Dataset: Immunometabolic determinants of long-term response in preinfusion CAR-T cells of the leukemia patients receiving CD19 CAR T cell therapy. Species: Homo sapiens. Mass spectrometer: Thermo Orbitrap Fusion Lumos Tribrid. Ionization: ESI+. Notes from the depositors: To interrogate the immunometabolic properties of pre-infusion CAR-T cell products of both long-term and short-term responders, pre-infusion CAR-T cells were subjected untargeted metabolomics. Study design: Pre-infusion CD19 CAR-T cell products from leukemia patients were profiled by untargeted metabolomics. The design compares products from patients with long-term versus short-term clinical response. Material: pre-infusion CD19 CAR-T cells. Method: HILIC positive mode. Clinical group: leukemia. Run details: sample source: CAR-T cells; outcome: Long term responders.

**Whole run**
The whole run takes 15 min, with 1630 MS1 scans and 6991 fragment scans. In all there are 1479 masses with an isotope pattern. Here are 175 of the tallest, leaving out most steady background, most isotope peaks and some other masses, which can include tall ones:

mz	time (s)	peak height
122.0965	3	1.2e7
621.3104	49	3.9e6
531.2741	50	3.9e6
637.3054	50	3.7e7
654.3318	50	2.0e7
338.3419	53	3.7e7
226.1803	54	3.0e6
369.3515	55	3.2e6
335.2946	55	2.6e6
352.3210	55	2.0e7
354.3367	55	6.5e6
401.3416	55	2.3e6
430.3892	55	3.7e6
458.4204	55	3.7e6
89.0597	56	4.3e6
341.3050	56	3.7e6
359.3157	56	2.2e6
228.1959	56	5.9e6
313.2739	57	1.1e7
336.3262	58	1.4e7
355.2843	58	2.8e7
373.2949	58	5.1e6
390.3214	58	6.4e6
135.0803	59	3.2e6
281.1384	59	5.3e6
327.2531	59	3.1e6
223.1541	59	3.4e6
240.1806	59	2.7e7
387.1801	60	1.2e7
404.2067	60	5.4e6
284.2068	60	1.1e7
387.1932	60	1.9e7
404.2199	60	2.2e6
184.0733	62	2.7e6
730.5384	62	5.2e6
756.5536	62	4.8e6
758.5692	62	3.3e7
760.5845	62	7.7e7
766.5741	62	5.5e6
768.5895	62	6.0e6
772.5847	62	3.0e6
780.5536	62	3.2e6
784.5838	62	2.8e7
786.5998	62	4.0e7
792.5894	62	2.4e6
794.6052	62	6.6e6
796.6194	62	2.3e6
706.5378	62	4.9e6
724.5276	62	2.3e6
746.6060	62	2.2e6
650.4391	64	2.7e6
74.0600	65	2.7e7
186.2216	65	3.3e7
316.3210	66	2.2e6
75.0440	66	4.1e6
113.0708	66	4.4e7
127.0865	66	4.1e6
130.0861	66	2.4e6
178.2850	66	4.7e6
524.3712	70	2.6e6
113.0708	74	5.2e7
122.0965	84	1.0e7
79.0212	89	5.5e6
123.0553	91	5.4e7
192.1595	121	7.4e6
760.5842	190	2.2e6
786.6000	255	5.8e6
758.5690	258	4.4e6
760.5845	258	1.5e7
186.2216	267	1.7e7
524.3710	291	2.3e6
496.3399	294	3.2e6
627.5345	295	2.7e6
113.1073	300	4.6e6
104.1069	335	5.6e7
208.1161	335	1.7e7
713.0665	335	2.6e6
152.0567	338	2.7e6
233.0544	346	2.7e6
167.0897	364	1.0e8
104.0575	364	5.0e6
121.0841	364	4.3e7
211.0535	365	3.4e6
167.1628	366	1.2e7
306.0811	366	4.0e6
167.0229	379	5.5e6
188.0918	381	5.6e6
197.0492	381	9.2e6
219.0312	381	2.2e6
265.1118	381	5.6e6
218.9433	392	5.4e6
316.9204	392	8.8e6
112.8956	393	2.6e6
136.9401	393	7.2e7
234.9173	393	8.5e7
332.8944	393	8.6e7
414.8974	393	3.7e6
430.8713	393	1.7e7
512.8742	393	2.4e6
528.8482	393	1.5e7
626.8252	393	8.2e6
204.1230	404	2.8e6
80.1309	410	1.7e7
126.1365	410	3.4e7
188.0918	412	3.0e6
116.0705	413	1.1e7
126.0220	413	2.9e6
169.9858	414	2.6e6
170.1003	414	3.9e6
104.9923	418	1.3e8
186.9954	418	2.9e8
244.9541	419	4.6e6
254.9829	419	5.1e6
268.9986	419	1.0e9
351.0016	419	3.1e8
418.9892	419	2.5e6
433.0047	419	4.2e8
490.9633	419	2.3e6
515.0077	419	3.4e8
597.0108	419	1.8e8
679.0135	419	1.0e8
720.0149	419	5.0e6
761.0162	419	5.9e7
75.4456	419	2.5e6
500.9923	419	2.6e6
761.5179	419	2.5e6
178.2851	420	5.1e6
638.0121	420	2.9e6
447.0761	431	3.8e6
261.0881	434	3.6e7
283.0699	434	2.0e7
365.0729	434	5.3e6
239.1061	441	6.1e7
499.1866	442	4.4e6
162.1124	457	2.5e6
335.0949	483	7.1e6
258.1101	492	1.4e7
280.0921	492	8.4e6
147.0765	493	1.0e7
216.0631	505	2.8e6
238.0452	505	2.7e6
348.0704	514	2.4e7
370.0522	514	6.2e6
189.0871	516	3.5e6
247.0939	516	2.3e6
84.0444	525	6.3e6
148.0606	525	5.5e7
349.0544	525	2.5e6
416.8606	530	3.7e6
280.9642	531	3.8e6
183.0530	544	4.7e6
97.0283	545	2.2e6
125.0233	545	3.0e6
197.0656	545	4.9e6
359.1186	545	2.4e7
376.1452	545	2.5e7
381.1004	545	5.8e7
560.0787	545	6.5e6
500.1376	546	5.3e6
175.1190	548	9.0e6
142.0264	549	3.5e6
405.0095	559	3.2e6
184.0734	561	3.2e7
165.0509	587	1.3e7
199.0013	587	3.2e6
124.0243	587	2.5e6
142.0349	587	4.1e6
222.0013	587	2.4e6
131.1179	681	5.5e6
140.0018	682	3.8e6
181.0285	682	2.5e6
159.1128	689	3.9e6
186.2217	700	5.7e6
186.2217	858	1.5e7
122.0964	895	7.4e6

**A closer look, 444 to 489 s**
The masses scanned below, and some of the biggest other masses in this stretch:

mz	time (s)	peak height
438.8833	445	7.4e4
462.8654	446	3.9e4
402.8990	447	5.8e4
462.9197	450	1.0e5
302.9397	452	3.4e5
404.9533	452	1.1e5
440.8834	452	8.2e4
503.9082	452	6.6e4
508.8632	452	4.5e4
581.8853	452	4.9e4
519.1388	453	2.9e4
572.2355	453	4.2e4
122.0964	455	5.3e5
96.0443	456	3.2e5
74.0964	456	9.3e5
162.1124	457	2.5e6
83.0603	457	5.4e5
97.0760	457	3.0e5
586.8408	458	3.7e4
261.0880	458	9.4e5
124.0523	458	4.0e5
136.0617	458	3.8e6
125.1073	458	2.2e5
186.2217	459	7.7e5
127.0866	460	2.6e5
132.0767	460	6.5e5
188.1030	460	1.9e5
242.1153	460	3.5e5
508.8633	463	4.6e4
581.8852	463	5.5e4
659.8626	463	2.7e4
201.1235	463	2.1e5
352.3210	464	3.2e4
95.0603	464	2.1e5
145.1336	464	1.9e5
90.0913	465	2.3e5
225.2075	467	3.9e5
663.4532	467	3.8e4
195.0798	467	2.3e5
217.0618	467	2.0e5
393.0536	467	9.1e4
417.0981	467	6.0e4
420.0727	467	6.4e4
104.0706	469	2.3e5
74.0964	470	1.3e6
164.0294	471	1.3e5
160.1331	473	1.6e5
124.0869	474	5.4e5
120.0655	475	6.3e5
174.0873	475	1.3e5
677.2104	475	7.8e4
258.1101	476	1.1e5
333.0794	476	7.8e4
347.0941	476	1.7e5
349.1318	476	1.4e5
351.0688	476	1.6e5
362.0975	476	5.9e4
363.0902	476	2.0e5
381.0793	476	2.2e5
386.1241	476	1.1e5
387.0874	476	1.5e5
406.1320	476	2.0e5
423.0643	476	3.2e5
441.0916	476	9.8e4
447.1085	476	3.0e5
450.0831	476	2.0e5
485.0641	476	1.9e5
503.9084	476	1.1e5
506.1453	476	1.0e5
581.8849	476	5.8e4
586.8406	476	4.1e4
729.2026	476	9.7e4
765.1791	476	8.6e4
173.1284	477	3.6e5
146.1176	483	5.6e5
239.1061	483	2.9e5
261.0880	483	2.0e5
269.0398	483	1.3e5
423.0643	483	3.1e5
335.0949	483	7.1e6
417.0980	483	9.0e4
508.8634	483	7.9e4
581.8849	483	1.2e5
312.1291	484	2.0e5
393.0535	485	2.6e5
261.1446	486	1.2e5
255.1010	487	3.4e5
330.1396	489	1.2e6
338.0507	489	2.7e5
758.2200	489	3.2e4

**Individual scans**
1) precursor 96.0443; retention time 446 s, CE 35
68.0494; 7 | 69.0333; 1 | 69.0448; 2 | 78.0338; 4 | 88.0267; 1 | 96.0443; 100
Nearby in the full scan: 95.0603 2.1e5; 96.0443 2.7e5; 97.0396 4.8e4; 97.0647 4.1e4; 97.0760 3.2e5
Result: The ion is C5H6NO+. This scan alone may not settle the call. (p = 0.98).
Peak formulas, by exact mass:
- m/z 96.0443 C5H6NO+ (precursor)
- m/z 78.0338 C5H4N+
- m/z 69.0333 C4H5O+
- m/z 68.0494 C4H6N+

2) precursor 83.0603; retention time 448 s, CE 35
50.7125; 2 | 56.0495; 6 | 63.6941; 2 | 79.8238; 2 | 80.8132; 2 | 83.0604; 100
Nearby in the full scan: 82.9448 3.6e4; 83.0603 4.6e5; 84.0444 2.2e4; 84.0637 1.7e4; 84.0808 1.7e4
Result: The ion is C4H7N2+. This scan alone may not settle the call.

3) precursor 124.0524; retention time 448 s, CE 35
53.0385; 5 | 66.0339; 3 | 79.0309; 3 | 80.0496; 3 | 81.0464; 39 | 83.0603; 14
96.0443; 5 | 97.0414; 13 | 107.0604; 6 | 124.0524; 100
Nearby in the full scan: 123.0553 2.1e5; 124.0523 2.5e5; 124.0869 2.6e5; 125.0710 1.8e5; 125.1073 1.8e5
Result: Neutral losses: HCN to 97.0414, HNCO to 81.0464. Small ions: 96.0443 C5H6NO+, 80.0496 C5H6N+, 66.0339 C4H4N+, 53.0385 C4H5+. The spectrum may be mixed.

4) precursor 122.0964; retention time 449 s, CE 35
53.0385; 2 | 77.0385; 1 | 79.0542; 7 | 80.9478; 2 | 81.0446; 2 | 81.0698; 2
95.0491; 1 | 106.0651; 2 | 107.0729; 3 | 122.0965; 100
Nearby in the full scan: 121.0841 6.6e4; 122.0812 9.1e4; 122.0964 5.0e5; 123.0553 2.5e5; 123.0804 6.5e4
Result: C8H12N+; most likely C8H11N as [M+H]+. No structure assigned. (p = 0.97). Likely class: Pyridines and derivatives.
Peak formulas, by exact mass:
- m/z 122.0965 C8H12N+ (precursor)
- m/z 107.0729 C7H9N+•
- m/z 106.0651 C7H8N+
- m/z 81.0698 C6H9+
- m/z 79.0542 C6H7+
- m/z 77.0385 C6H5+
- m/z 53.0385 C4H5+
Chance of each structure for C8H11N [M+H]+:
- 2,4,6-Trimethylpyridine, Cc1cc(C)nc(C)c1 0.41
- 2,3,6-trimethylpyridine, Cc1ccc(C)c(C)n1 0.06
- other 0.53

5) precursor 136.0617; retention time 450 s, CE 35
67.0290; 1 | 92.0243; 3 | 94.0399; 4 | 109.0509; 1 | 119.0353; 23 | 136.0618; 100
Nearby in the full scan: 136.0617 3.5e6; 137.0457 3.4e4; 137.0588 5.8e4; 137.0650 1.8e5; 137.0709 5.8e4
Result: C5H5N5, seen as [M+H]+. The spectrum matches Adenine, Nc1ncnc2[nH]cnc12 (MSI level 2).
Peak formulas, by exact mass:
- m/z 136.0618 C5H6N5+ (precursor)
- m/z 119.0353 C5H3N4+
- m/z 109.0509 C4H5N4+
- m/z 94.0399 C4H4N3+
- m/z 92.0243 C4H2N3+
- m/z 67.0290 C3H3N2+

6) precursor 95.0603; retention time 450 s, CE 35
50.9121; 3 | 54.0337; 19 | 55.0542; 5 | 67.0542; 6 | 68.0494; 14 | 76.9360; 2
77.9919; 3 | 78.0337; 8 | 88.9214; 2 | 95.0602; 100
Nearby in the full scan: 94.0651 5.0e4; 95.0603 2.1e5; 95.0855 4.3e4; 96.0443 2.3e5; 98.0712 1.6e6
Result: The ion is C5H7N2+. Possibly formed in the source. (p = 1.00).
Peak formulas, by exact mass:
- m/z 95.0602 C5H7N2+ (precursor)
- m/z 78.0337 C5H4N+
- m/z 68.0494 C4H6N+
- m/z 55.0542 C4H7+
- m/z 54.0337 C3H4N+

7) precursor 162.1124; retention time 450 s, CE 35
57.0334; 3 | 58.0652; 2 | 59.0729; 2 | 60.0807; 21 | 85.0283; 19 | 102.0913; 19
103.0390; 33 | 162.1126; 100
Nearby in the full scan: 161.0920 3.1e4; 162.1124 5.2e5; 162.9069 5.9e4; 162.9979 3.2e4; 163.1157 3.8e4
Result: The ion is C7H16NO3+. (p = 1.00).
Peak formulas, by exact mass:
- m/z 162.1126 C7H16NO3+ (precursor)
- m/z 103.0390 C4H7O3+
- m/z 102.0913 C5H12NO+
- m/z 85.0283 C4H5O2+
- m/z 60.0807 C3H10N+
- m/z 58.0652 C3H8N+
- m/z 57.0334 C3H5O+

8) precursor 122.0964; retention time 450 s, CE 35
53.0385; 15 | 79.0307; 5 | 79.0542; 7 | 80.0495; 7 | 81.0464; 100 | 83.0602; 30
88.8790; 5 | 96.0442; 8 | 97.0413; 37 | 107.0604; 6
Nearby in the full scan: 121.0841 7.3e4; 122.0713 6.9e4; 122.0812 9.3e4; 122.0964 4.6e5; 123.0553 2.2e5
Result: The ion is C8H12N+. This scan alone may not settle the call. Some main peaks are unassigned, so the spectrum may be mixed.

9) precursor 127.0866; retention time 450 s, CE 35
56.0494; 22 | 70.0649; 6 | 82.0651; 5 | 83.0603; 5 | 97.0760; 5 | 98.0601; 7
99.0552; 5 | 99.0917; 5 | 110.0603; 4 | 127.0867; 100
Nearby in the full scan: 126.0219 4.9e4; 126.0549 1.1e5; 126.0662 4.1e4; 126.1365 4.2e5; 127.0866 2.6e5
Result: The ion is C6H11N2O+. (p = 1.00).
Peak formulas, by exact mass:
- m/z 127.0867 C6H11N2O+ (precursor)
- m/z 110.0603 C6H8NO+
- m/z 99.0917 C5H11N2+
- m/z 99.0552 C4H7N2O+
- m/z 98.0601 C5H8NO+
- m/z 97.0760 C5H9N2+
- m/z 83.0603 C4H7N2+
- m/z 82.0651 C5H8N+
- m/z 70.0649 C4H8N+
- m/z 56.0494 C3H6N+

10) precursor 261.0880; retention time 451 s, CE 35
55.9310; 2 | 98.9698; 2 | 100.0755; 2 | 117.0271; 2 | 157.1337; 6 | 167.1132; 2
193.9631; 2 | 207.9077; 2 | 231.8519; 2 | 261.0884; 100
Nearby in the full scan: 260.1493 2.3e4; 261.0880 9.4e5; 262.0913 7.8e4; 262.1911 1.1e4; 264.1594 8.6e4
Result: [M+Na]+ of C8H18N2O4S: 4-(2-Hydroxyethyl)-1-piperazineethanesulfonic acid, O=S(=O)(O)CCN1CCN(CCO)CC1. This scan alone may not settle the call. (p = 0.91).
Peak formulas, by exact mass:
- m/z 261.0884 C8H18N2NaO4S+ (precursor)
- m/z 157.1337 C8H17N2O+
- m/z 100.0755 C5H10NO+
Chance of each structure for C8H18N2O4S [M+Na]+:
- 4-(2-Hydroxyethyl)-1-piperazineethanesulfonic acid, O=S(=O)(O)CCN1CCN(CCO)CC1 0.91
- other 0.09

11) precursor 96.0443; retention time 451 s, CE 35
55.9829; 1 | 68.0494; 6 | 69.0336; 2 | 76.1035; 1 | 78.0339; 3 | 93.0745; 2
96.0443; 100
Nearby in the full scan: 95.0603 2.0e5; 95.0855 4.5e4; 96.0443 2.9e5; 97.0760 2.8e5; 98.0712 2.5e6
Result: The ion is C5H6NO+. Possibly formed in the source. (p = 0.99).
Peak formulas, by exact mass:
- m/z 96.0443 C5H6NO+ (precursor)
- m/z 78.0339 C5H4N+
- m/z 69.0336 C4H5O+
- m/z 68.0494 C4H6N+

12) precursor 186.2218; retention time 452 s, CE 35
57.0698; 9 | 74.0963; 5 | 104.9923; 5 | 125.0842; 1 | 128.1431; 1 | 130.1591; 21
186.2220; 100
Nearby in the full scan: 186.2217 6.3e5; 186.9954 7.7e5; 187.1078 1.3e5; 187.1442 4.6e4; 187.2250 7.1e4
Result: The ion is C12H28N+. (p = 1.00).
Peak formulas, by exact mass:
- m/z 186.2220 C12H28N+ (precursor)
- m/z 130.1591 C8H20N+
- m/z 128.1431 C8H18N+
- m/z 74.0963 C4H12N+
- m/z 57.0698 C4H9+

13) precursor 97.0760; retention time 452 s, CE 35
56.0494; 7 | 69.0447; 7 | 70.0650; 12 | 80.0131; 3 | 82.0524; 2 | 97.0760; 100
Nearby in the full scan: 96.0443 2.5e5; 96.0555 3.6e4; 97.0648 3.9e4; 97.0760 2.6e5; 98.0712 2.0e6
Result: The ion is C5H9N2+. (p = 1.00).
Peak formulas, by exact mass:
- m/z 97.0760 C5H9N2+ (precursor)
- m/z 70.0650 C4H8N+
- m/z 69.0447 C3H5N2+
- m/z 56.0494 C3H6N+

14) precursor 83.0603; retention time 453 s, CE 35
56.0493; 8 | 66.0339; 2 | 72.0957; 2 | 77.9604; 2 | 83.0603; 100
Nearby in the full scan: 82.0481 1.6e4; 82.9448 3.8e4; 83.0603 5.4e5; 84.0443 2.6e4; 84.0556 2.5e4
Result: C4H7N2+; most likely C4H6N2 as [M+H]+. No structure assigned. (p = 0.77).
Peak formulas, by exact mass:
- m/z 83.0603 C4H7N2+ (precursor)
- m/z 66.0339 C4H4N+
- m/z 56.0493 C3H6N+
Chance of each structure for C4H6N2 [M+H]+:
- Fomepizole, Cc1cn[nH]c1 0.14
- 1-Methylimidazole, Cn1ccnc1 0.04
- other 0.82

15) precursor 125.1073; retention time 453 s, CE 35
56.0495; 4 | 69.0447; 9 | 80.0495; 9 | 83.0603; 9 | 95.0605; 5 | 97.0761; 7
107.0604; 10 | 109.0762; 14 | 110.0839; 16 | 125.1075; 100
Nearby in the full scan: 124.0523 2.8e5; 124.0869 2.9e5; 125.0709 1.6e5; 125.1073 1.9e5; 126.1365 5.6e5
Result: The ion is C7H13N2+. (p = 1.00).
Peak formulas, by exact mass:
- m/z 125.1075 C7H13N2+ (precursor)
- m/z 109.0762 C6H9N2+
- m/z 97.0761 C5H9N2+
- m/z 95.0605 C5H7N2+
- m/z 83.0603 C4H7N2+
- m/z 80.0495 C5H6N+
- m/z 69.0447 C3H5N2+
- m/z 56.0495 C3H6N+

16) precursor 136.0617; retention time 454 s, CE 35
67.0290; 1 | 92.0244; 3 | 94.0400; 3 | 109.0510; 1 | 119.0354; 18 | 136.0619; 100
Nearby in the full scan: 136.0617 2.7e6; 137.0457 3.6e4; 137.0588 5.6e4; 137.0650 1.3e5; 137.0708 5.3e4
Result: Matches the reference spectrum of Adenine. Formula C5H5N5, ion [M+H]+, structure Nc1ncnc2[nH]cnc12.
Peak formulas, by exact mass:
- m/z 136.0619 C5H6N5+ (precursor)
- m/z 119.0354 C5H3N4+
- m/z 109.0510 C4H5N4+
- m/z 94.0400 C4H4N3+
- m/z 92.0244 C4H2N3+
- m/z 67.0290 C3H3N2+

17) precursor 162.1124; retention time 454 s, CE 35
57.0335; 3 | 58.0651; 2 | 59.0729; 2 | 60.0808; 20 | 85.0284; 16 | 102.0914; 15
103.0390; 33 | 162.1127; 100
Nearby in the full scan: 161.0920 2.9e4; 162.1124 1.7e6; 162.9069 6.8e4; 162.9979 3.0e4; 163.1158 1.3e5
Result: The ion is C7H16NO3+. (p = 1.00).
Peak formulas, by exact mass:
- m/z 162.1127 C7H16NO3+ (precursor)
- m/z 103.0390 C4H7O3+
- m/z 102.0914 C5H12NO+
- m/z 85.0284 C4H5O2+
- m/z 60.0808 C3H10N+
- m/z 58.0651 C3H8N+
- m/z 57.0335 C3H5O+

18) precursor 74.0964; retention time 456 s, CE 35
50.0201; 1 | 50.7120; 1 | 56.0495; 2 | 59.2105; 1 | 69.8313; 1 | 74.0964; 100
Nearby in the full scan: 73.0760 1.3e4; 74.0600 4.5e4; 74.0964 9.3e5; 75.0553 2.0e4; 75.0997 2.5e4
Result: Tentative composition C4H12N+. This scan alone may not settle the call.

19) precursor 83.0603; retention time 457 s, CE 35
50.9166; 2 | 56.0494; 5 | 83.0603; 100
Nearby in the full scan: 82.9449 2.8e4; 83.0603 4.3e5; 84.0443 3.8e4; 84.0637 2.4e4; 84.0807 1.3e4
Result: C4H7N2+; most likely C4H6N2 as [M+H]+. No structure assigned. This scan alone may not settle the call. (p = 0.84).
Peak formulas, by exact mass:
- m/z 83.0603 C4H7N2+ (precursor)
- m/z 56.0494 C3H6N+
Chance of each structure for C4H6N2 [M+H]+:
- Fomepizole, Cc1cn[nH]c1 0.37
- 1-Methylimidazole, Cn1ccnc1 0.13
- 4-methylimidazole, Cc1cnc[nH]1 0.04
- other 0.46

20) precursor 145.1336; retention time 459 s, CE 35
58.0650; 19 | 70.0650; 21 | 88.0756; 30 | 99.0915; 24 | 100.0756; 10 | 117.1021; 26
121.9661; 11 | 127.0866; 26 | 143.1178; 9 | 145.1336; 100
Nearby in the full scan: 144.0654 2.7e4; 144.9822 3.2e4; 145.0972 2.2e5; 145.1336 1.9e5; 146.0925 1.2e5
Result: C7H17N2O+; most likely C7H16N2O as [M+H]+. No structure assigned. (p = 0.99).
Peak formulas, by exact mass:
- m/z 145.1336 C7H17N2O+ (precursor)
- m/z 117.1021 C5H13N2O+
- m/z 100.0756 C5H10NO+
- m/z 99.0915 C5H11N2+
- m/z 88.0756 C4H10NO+
- m/z 70.0650 C4H8N+
- m/z 58.0650 C3H8N+
Chance of each structure for C7H16N2O [M+H]+:
- 2-(4-methylpiperazin-1-yl)ethanol, CN1CCN(CCO)CC1 0.50
- 2-(1,4-diazepan-1-yl)ethanol, OCCN1CCCNCC1 0.09
- other 0.41

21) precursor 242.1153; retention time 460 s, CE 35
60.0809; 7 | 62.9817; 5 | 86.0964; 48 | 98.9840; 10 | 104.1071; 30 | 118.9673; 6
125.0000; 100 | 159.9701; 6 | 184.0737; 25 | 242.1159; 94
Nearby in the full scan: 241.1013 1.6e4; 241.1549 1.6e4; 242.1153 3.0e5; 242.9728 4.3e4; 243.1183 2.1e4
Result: The ion is C8H21NO5P+. (p = 0.99).
Peak formulas, by exact mass:
- m/z 242.1159 C8H21NO5P+ (precursor)
- m/z 184.0737 C5H15NO4P+
- m/z 125.0000 C2H6O4P+
- m/z 104.1071 C5H14NO+
- m/z 98.9840 H4O4P+
- m/z 86.0964 C5H12N+
- m/z 60.0809 C3H10N+

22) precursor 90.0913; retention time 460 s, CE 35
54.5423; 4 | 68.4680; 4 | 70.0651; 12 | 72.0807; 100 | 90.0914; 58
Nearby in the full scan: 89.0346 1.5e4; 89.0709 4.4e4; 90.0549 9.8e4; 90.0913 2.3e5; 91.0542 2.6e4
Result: Tentatively Dimethylethanolamine, CN(C)CCO or a related isomer (C4H11NO, [M+H]+). (p = 0.52). Likely class: Organonitrogen compounds.
Peak formulas, by exact mass:
- m/z 90.0914 C4H12NO+ (precursor)
- m/z 72.0807 C4H10N+
Chance of each structure for C4H11NO [M+H]+:
- Dimethylethanolamine, CN(C)CCO 0.45
- other 0.55

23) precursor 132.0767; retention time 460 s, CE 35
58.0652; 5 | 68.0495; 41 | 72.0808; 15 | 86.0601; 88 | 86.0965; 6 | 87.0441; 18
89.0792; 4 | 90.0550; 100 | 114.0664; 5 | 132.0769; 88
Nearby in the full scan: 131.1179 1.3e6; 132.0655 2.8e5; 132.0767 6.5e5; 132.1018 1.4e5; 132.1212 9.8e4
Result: Level 2: Creatine | C4H9N3O2 | [M+H]+ | N=C(N)N(C)CC(=O)O. Compound class: Carboxylic acids and derivatives.
Peak formulas, by exact mass:
- m/z 132.0769 C4H10N3O2+ (precursor)
- m/z 114.0664 C4H8N3O+
- m/z 90.0550 C3H8NO2+
- m/z 58.0652 C3H8N+

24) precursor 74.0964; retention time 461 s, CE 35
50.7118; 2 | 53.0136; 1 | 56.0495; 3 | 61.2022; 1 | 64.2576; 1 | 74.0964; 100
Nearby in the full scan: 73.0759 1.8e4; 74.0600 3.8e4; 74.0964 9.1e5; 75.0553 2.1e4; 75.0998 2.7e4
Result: Tentative composition C4H12N+. This scan alone may not settle the call.

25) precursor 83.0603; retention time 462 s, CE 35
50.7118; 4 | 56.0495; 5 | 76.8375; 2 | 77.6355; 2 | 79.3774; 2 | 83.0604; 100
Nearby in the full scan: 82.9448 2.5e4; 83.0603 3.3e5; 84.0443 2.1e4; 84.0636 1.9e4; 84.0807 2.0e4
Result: The ion is C4H7N2+. This scan alone may not settle the call.

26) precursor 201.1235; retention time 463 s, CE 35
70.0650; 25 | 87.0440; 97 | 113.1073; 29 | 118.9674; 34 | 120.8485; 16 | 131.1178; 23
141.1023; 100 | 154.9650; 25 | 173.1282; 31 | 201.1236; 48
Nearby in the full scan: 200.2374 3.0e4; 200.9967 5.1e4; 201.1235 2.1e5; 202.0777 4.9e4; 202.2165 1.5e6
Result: Neutral losses: CO to 173.1282, C2H4O2 to 141.1023. Small ions: 173.1282 C8H17N2O2+, 141.1023 C7H13N2O+, 131.1178 C6H15N2O+, 113.1073 C6H13N2+, 87.0440 C4H7O2+, 70.0650 C4H8N+. Commonly read as 70.0650 (proline immonium), though other structures fit.

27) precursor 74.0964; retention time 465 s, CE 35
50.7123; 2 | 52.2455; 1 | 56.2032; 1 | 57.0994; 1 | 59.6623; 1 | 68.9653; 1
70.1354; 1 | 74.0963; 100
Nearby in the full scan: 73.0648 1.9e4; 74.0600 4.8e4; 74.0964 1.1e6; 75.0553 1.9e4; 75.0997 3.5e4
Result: Tentative composition C4H12N+. This scan alone may not settle the call.

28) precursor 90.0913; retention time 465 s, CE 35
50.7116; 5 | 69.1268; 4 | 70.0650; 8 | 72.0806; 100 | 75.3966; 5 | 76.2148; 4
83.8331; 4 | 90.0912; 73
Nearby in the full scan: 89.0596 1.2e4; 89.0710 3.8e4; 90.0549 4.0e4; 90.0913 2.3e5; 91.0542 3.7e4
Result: Tentatively Dimethylethanolamine, CN(C)CCO or a related isomer (C4H11NO, [M+H]+). (p = 0.52).
Peak formulas, by exact mass:
- m/z 90.0912 C4H12NO+ (precursor)
- m/z 72.0806 C4H10N+
Chance of each structure for C4H11NO [M+H]+:
- Dimethylethanolamine, CN(C)CCO 0.45
- other 0.55

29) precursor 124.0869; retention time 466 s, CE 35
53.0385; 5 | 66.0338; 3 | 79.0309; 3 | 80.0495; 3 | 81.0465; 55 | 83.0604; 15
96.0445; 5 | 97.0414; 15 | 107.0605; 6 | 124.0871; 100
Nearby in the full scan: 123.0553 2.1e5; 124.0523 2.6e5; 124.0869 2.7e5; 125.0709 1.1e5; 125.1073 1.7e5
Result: C6H10N3+; most likely C6H9N3 as [M+H]+. No structure assigned. The spectrum may be mixed.

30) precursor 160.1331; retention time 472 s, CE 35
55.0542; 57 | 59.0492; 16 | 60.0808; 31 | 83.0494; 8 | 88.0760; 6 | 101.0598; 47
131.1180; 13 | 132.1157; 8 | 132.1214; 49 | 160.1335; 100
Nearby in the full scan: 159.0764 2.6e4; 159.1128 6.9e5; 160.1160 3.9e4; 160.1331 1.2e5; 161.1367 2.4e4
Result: [M]+ of C8H18NO2; best candidate, uncertain: 5-Aminovaleric acid betaine, C[N+](C)(C)CCCCC(=O)[O-]. (p = 0.66).
Peak formulas, by exact mass:
- m/z 160.1335 C8H18NO2+ (precursor)
- m/z 101.0598 C5H9O2+
- m/z 88.0760 C4H10NO+
- m/z 83.0494 C5H7O+
- m/z 60.0808 C3H10N+
- m/z 59.0492 C3H7O+
- m/z 55.0542 C4H7+
Chance of each structure for C8H17NO2 [M]+:
- 5-Aminovaleric acid betaine, C[N+](C)(C)CCCCC(=O)[O-] 0.66
- 4-aminovaleric acid betaine, CC(CCC(=O)[O-])[N+](C)(C)C 0.05
- other 0.29

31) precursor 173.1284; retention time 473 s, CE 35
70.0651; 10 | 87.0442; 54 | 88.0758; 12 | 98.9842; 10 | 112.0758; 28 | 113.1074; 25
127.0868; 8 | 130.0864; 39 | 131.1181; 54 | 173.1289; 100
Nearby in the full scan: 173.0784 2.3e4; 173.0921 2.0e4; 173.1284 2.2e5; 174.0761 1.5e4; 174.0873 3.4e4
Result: Tentatively 1-[4-(2-hydroxyethyl)piperazin-1-yl]ethanone, CC(=O)N1CCN(CCO)CC1 or a related isomer (C8H16N2O2, [M+H]+). (p = 0.51).
Peak formulas, by exact mass:
- m/z 173.1289 C8H17N2O2+ (precursor)
- m/z 131.1181 C6H15N2O+
- m/z 130.0864 C6H12NO2+
- m/z 127.0868 C6H11N2O+
- m/z 113.1074 C6H13N2+
- m/z 112.0758 C6H10NO+
- m/z 88.0758 C4H10NO+
- m/z 87.0442 C4H7O2+
- m/z 70.0651 C4H8N+
Chance of each structure for C8H16N2O2 [M+H]+:
- 1-[4-(2-hydroxyethyl)piperazin-1-yl]ethanone, CC(=O)N1CCN(CCO)CC1 0.40
- 2-piperazin-1-ylethyl acetate, CC(=O)OCCN1CCNCC1 0.11
- other 0.49

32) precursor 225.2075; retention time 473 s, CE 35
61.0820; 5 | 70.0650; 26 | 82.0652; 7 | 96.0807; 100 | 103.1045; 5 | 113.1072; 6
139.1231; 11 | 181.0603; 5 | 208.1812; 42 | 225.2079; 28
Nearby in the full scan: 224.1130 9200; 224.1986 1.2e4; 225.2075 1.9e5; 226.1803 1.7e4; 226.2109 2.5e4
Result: C12H25N4+; most likely C12H24N4 as [M+H]+. No structure assigned. (p = 0.89).
Peak formulas, by exact mass:
- m/z 225.2079 C12H25N4+ (precursor)
- m/z 208.1812 C12H22N3+
- m/z 139.1231 C8H15N2+
- m/z 113.1072 C6H13N2+
- m/z 96.0807 C6H10N+
- m/z 82.0652 C5H8N+
- m/z 70.0650 C4H8N+
Chance of each structure for C12H24N4 [M+H]+:
- CC1CC2NC(C)NC3NC(C)CC(N1)C23 0.18
- 5,12-dimethyl-1,4,8,11-tetrazacyclotetradeca-4,11-diene, CC1=NCCNCCC(C)=NCCNCC1 0.08
- CC1CC2NC(C)CC3NC(C)CC(N1)N32 0.07
- other 0.67

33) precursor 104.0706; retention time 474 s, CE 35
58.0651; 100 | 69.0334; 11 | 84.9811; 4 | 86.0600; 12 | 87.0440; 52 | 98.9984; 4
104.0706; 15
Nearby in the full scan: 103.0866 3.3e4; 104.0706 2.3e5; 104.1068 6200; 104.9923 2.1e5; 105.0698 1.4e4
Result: The ion is C4H10NO2+. (p = 1.00).
Peak formulas, by exact mass:
- m/z 104.0706 C4H10NO2+ (precursor)
- m/z 87.0440 C4H7O2+
- m/z 86.0600 C4H8NO+
- m/z 69.0334 C4H5O+
- m/z 58.0651 C3H8N+

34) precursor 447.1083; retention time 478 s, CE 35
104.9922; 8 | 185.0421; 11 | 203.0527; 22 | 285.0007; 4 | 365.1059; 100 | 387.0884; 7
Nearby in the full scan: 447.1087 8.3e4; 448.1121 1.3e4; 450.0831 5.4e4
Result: Unknown.

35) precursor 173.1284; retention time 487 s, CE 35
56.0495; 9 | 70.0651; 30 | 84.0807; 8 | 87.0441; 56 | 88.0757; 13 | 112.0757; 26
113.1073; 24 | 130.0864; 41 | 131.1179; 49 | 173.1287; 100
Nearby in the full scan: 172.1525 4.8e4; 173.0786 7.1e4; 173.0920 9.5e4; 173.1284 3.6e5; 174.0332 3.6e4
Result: Tentatively 1-[4-(2-hydroxyethyl)piperazin-1-yl]ethanone, CC(=O)N1CCN(CCO)CC1 or a related isomer (C8H16N2O2, [M+H]+). (p = 0.51).
Peak formulas, by exact mass:
- m/z 173.1287 C8H17N2O2+ (precursor)
- m/z 131.1179 C6H15N2O+
- m/z 130.0864 C6H12NO2+
- m/z 113.1073 C6H13N2+
- m/z 112.0757 C6H10NO+
- m/z 88.0757 C4H10NO+
- m/z 87.0441 C4H7O2+
- m/z 84.0807 C5H10N+
- m/z 70.0651 C4H8N+
- m/z 56.0495 C3H6N+
Chance of each structure for C8H16N2O2 [M+H]+:
- 1-[4-(2-hydroxyethyl)piperazin-1-yl]ethanone, CC(=O)N1CCN(CCO)CC1 0.40
- 2-piperazin-1-ylethyl acetate, CC(=O)OCCN1CCNCC1 0.11
- other 0.49

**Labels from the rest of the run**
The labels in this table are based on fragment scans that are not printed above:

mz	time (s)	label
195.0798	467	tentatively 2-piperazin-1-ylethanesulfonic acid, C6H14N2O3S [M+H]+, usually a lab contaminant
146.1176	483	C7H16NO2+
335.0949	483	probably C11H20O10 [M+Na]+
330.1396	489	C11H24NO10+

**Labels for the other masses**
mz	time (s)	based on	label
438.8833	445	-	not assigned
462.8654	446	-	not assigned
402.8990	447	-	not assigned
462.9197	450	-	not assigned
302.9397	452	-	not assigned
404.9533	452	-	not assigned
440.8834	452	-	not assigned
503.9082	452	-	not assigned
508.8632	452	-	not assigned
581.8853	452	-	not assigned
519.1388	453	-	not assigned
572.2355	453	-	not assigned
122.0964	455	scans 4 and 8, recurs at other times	probably C8H11N [M+H]+ (perhaps background, or a peak's tail)
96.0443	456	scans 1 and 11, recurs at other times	probably C5H6NO+ (perhaps background, or a peak's tail)
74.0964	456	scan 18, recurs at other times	tentatively C4H12N+ (perhaps background, or a peak's tail)
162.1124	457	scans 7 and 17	C7H16NO3+
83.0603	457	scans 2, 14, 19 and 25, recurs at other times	probably C4H6N2 [M+H]+ (perhaps background, or a peak's tail)
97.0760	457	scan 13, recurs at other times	C5H9N2+ (perhaps background, or a peak's tail)
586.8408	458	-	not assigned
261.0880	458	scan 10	likely 4-(2-Hydroxyethyl)-1-piperazineethanesulfonic acid, C8H18N2O4S [M+Na]+, usually a lab contaminant
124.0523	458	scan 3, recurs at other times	not assigned (perhaps background, or a peak's tail)
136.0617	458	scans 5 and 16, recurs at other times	putatively Adenine, C5H5N5 [M+H]+ (perhaps background, or a peak's tail)
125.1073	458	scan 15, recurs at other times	C7H13N2+ (perhaps background, or a peak's tail)
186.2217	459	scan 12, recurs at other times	C12H28N+ (perhaps background, or a peak's tail)
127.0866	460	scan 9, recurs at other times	C6H11N2O+ (perhaps background, or a peak's tail)
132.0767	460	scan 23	putatively Creatine, C4H9N3O2 [M+H]+
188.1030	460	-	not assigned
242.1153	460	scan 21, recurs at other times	C8H21NO5P+ (perhaps background, or a peak's tail)
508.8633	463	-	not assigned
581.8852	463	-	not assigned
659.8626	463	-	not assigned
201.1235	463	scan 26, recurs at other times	not assigned (perhaps background, or a peak's tail)
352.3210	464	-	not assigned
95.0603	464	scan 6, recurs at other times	C5H7N2+ (perhaps background, or a peak's tail)
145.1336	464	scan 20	probably C7H16N2O [M+H]+
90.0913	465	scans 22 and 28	tentatively Dimethylethanolamine or an isomer, C4H11NO [M+H]+
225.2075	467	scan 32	probably C12H24N4 [M+H]+
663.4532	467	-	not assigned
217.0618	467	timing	probably [M+Na]+ of the molecule that gives 195.0798 (tentatively 2-piperazin-1-ylethanesulfonic acid), usually a lab contaminant
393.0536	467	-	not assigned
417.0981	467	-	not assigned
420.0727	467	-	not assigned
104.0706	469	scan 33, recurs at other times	C4H10NO2+ (perhaps background, or a peak's tail)
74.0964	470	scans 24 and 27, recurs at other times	tentatively C4H12N+ (perhaps background, or a peak's tail)
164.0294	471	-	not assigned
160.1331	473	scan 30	tentatively 5-Aminovaleric acid betaine, C8H18NO2 [M]+
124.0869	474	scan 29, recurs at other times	probably C6H9N3 [M+H]+ (the spectrum may be mixed) (perhaps background, or a peak's tail)
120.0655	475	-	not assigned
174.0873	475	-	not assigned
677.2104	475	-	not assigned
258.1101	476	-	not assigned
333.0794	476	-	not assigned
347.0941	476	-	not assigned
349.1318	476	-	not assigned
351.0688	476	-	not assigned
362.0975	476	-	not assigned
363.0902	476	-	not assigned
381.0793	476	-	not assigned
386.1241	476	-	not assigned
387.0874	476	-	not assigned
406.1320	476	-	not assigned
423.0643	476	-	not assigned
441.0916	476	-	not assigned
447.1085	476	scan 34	not assigned
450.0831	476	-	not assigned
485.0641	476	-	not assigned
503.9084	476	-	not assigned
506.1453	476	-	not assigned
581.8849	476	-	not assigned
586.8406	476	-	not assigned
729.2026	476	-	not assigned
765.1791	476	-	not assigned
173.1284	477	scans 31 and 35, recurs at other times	tentatively 1-[4-(2-hydroxyethyl)piperazin-1-yl]ethanone or an isomer, C8H16N2O2 [M+H]+ (perhaps background, or a peak's tail)
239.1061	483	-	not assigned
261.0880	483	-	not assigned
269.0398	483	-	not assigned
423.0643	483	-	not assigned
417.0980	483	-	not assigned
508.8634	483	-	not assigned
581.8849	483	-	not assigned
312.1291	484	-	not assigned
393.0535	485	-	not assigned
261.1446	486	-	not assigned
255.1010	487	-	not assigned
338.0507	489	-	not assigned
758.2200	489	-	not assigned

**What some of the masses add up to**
- At 467 s, 2 masses probably come from one molecule, tentatively 2-piperazin-1-ylethanesulfonic acid (C6H14N2O3S), usually a lab contaminant: 195.0798 [M+H]+ and 217.0618 [M+Na]+.